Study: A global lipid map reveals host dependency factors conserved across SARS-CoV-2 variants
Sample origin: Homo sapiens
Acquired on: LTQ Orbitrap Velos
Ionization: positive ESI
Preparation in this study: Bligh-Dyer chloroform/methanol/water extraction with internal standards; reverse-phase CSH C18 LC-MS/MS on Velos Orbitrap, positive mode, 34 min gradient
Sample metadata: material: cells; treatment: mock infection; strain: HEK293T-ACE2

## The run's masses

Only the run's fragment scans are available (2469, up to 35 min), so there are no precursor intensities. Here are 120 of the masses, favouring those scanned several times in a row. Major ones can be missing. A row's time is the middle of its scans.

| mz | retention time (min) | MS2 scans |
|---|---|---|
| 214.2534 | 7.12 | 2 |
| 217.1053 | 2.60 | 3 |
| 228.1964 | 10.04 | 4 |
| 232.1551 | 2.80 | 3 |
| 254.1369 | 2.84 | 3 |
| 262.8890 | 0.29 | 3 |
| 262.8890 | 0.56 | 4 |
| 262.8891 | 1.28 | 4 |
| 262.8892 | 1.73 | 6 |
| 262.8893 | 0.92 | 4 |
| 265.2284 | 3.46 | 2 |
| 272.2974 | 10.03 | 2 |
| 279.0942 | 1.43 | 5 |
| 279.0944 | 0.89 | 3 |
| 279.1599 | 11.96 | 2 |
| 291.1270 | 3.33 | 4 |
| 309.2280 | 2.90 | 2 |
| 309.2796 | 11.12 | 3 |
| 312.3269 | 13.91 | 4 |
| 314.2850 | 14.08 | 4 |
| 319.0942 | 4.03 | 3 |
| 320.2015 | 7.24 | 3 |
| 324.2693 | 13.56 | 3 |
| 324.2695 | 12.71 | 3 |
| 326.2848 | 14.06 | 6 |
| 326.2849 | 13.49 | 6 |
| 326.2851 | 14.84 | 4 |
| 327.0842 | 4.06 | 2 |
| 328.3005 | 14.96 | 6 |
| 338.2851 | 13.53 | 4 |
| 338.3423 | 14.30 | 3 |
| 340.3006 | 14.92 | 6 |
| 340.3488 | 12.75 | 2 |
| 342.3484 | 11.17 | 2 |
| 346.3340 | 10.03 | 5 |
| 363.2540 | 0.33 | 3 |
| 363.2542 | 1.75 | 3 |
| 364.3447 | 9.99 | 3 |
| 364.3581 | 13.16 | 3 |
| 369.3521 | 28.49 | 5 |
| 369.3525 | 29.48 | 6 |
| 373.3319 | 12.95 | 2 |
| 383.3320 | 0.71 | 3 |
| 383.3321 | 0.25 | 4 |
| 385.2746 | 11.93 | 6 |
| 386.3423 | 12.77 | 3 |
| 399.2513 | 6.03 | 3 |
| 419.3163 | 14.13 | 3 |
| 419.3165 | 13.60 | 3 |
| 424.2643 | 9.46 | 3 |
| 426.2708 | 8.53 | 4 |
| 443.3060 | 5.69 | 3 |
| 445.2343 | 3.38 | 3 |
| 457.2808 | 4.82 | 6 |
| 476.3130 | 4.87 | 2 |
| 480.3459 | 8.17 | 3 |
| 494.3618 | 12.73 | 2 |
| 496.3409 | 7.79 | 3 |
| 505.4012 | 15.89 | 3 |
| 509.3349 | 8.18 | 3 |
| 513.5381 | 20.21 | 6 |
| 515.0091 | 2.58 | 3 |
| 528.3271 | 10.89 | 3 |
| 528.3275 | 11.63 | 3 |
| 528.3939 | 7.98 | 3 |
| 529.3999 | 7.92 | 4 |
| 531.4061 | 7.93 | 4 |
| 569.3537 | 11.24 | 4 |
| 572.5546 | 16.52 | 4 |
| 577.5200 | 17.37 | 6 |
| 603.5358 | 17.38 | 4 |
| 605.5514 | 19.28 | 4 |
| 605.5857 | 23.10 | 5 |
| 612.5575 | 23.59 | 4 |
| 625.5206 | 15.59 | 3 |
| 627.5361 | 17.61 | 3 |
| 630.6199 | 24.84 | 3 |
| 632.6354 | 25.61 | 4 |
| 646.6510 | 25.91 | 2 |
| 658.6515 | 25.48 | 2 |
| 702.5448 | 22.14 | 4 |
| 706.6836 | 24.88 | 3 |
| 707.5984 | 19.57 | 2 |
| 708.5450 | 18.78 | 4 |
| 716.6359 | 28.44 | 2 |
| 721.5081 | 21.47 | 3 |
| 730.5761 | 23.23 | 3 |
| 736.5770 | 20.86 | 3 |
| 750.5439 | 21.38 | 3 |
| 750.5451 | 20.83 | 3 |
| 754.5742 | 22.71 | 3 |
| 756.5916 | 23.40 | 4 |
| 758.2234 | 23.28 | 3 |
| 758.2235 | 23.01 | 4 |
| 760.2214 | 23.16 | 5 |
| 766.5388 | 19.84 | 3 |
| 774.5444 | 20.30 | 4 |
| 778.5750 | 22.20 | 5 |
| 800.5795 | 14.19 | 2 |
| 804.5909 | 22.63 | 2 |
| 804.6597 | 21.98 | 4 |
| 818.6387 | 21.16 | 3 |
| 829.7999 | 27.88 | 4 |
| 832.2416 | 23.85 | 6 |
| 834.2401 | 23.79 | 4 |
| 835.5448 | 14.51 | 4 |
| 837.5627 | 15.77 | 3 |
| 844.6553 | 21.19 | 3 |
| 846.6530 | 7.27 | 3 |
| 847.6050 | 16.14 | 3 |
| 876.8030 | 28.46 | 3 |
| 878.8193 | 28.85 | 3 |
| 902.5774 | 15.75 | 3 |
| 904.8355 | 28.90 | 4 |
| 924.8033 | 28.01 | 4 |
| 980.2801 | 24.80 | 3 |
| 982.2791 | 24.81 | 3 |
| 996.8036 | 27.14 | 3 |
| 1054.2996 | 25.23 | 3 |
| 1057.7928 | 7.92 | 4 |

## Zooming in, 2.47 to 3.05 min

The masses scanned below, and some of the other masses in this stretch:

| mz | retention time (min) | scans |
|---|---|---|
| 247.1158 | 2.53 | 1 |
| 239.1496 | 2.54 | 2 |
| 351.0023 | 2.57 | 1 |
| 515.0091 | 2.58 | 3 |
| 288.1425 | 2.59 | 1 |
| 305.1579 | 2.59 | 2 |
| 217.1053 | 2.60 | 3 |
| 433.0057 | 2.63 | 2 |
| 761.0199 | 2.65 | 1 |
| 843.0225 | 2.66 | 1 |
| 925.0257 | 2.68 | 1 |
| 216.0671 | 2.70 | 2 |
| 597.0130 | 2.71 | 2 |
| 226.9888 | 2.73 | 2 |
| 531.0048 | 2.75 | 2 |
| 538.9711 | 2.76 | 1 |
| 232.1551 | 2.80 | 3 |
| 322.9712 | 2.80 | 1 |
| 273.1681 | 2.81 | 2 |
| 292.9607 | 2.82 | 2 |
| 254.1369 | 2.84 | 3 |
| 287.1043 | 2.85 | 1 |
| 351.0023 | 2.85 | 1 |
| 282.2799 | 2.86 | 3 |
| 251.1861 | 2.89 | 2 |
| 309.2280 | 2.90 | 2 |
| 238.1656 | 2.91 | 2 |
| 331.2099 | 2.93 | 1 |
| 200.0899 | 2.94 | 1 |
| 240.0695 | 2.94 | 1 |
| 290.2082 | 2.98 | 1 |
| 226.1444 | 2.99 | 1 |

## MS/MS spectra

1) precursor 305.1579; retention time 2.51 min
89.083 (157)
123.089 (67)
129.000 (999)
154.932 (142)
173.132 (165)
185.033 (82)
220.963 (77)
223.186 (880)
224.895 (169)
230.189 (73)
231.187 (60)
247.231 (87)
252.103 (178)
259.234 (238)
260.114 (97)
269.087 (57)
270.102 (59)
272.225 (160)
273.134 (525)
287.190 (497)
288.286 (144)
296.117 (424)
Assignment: Tentative composition C12H26NaO7+. This ion alone may not settle the call. Much of the strong signal is not assigned to this ion.

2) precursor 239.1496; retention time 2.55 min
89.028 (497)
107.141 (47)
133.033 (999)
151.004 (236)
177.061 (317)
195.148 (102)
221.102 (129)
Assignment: Composition C10H23O6+; not identified further. This scan alone may not settle the call. Much of the strong signal is not assigned to this ion.

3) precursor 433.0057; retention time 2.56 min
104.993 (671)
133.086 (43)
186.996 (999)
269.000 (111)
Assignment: Likely salt cluster ion: C10H15O10Na6+.

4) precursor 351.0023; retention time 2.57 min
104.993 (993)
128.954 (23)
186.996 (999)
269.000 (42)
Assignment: Likely salt cluster ion: C8H12O8Na5+.

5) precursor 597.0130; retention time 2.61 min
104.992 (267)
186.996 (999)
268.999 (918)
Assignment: Likely salt cluster ion: C14H21O14Na8+.

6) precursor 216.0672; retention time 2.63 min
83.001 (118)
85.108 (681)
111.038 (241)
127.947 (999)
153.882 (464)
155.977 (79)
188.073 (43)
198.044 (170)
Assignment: Tentative composition C7H15NNaO3S+. This scan alone may not settle the call. Much of the strong signal is not assigned to this ion.

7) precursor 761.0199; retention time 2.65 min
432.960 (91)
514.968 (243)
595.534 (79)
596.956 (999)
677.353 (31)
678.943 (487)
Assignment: Likely salt cluster ion: C18H27O18Na10+. This scan alone may not settle the call.

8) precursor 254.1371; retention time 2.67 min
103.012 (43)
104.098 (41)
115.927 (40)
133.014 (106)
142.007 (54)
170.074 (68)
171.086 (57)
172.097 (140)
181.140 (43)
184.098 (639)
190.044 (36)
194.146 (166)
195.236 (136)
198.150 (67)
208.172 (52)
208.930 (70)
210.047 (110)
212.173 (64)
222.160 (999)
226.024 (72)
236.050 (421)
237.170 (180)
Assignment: Tentative composition C11H21NNaO4+. This ion alone may not settle the call. Much of the strong signal is not assigned to this ion.

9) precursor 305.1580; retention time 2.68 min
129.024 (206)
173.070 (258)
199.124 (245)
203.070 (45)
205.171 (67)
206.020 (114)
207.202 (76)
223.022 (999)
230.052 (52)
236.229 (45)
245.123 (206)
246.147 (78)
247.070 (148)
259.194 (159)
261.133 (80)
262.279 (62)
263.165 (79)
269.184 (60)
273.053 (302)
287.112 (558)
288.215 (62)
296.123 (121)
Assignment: Tentative composition C12H26NaO7+. This ion alone may not settle the call. Much of the strong signal is not assigned to this ion.

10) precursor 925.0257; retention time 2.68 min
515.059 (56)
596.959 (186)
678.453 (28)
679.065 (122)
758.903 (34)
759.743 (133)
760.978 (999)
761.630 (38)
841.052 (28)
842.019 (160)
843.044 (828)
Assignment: Likely salt cluster ion: C22H33O22Na12+. This scan alone may not settle the call.

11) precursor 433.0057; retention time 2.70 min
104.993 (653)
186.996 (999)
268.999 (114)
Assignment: Likely salt cluster ion: C10H15O10Na6+.

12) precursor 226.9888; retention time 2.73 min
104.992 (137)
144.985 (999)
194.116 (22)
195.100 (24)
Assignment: Likely salt cluster ion: C4H7O5Na4+.

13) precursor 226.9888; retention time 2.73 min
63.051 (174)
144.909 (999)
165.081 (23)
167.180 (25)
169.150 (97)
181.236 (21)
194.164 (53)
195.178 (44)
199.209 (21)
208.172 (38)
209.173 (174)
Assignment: Likely salt cluster ion: C4H7O5Na4+. This scan alone may not settle the call.

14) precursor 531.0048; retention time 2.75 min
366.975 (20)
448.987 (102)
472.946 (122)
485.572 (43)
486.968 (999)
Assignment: Reads as inorganic or metal-containing ion.

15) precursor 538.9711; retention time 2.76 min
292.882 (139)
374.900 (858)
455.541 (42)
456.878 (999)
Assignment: Reads as inorganic or metal-containing ion.

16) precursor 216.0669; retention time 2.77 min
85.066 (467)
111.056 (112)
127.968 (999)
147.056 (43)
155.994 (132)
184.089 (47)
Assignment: Composition C7H15NNaO3S+; not identified further. This scan alone may not settle the call. Much of the strong signal is not assigned to this ion.

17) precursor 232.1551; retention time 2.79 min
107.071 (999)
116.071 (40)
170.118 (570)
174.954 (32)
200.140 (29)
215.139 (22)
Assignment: Tentative composition C11H22NO4+.
Peak formulas, by exact mass:
  m/z 107.071 C4H11O3+ (C7H11NO lost)
  m/z 116.071 C5H10NO2+ (C6H12O2 lost)
  m/z 170.118 C9H16NO2+ (C2H6O2 lost)

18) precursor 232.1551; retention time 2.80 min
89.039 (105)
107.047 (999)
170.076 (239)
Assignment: Tentative composition C11H22NO4+. This scan alone may not settle the call. Much of the strong signal is not assigned to this ion.

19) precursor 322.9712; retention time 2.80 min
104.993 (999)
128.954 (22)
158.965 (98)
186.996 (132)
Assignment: Likely salt cluster ion: C6H6O6F3Na4+.

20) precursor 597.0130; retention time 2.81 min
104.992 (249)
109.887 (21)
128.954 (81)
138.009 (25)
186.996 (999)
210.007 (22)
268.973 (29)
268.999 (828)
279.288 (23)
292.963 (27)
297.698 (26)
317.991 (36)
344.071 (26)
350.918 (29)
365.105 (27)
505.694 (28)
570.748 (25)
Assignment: Likely salt cluster ion: C14H21O14Na8+.

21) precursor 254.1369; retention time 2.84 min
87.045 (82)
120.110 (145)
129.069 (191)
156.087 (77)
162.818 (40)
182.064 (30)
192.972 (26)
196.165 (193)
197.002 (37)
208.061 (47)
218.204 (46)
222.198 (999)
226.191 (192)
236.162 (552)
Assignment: Tentative composition C11H21NNaO4+. This ion alone may not settle the call. Much of the strong signal is not assigned to this ion.

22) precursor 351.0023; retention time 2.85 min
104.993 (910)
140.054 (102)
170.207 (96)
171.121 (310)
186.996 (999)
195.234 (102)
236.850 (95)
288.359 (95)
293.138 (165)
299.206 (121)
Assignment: Likely salt cluster ion: C8H12O8Na5+.

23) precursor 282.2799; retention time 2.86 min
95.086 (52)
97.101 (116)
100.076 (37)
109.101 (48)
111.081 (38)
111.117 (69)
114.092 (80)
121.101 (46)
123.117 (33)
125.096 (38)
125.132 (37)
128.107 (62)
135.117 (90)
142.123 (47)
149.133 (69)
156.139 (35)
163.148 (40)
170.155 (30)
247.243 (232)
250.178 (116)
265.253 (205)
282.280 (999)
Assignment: A weak lead: FA 18:1 amide, C18H35NO, [M+H]+.
Peak formulas, by exact mass:
  m/z 95.086 C7H11+ (C11H25NO lost)
  m/z 97.101 C7H13+ (C11H23NO lost)
  m/z 100.076 C5H10NO+ (C13H26 lost)
  m/z 109.101 C8H13+ (C10H23NO lost)
  m/z 111.081 C7H11O+ (C11H25N lost)
  m/z 111.117 C8H15+ (C10H21NO lost)
  m/z 114.092 C6H12NO+ (C12H24 lost)
  m/z 121.101 C9H13+
  m/z 123.117 C9H15+ (C9H21NO lost)
  m/z 125.096 C8H13O+ (C10H23N lost)
  m/z 125.132 C9H17+ (C9H19NO lost)
  m/z 128.107 C7H14NO+ (C11H22 lost)
  m/z 135.117 C10H15+
  m/z 142.123 C8H16NO+ (C10H20 lost)
  m/z 149.133 C11H17+
  m/z 156.139 C9H18NO+ (C9H18 lost)
  m/z 170.155 C10H20NO+ (C8H16 lost)
  m/z 247.243 C18H31+ (H2O + NH3 lost)
  m/z 265.253 C18H33O+ (NH3 lost)
  m/z 282.280 precursor

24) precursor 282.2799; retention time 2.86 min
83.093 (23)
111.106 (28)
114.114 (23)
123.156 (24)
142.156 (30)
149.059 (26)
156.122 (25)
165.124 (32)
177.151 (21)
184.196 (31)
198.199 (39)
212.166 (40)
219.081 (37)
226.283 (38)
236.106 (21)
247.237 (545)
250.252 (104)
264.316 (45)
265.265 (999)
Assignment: Tentative composition C18H36NO+. Much of the strong signal is not assigned to this ion.

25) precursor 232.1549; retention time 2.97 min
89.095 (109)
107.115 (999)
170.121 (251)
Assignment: Tentative composition C11H22NO4+. Much of the strong signal is not assigned to this ion.

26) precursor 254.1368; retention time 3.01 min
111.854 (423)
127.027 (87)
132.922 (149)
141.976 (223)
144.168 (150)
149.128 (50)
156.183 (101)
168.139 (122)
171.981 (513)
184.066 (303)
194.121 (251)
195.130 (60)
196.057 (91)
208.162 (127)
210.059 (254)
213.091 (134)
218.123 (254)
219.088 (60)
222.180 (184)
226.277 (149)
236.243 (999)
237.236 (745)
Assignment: Tentative composition C11H21NNaO4+. This ion alone may not settle the call. Much of the strong signal is not assigned to this ion.

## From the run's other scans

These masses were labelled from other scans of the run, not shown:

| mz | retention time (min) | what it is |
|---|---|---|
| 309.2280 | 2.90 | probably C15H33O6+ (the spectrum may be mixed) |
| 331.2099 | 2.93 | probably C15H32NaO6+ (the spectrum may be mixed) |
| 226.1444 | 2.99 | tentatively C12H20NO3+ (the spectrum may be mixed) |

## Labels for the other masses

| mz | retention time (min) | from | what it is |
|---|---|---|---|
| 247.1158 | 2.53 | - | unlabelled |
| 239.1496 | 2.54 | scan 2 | probably C10H23O6+ (the spectrum may be mixed) |
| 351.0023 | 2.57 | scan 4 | probably a salt cluster ion |
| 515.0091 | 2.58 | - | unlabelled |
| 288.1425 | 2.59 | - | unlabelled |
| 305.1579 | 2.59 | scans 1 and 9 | tentatively C12H26NaO7+ (the spectrum may be mixed) |
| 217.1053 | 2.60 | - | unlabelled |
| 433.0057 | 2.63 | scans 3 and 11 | probably a salt cluster ion |
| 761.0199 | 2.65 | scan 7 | probably a salt cluster ion |
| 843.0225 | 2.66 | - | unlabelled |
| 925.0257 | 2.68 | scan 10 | probably a salt cluster ion |
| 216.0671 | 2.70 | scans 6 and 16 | tentatively C7H15NNaO3S+ (the spectrum may be mixed) |
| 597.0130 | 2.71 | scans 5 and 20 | probably a salt cluster ion |
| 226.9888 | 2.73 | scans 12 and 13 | probably a salt cluster ion |
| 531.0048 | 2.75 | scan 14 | probably an inorganic or metal-containing ion |
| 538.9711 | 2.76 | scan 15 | probably an inorganic or metal-containing ion |
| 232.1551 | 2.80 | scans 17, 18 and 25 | tentatively C11H22NO4+ |
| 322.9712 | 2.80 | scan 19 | probably a salt cluster ion |
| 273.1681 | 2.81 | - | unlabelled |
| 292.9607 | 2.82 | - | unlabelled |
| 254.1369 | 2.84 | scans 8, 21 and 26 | tentatively C11H21NNaO4+ (the spectrum may be mixed) |
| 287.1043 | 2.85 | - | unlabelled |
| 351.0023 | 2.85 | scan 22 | probably a salt cluster ion |
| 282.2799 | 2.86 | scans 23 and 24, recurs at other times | tentatively FA 18:1 amide, C18H35NO [M+H]+, usually a lab contaminant (perhaps background, or a peak's tail) |
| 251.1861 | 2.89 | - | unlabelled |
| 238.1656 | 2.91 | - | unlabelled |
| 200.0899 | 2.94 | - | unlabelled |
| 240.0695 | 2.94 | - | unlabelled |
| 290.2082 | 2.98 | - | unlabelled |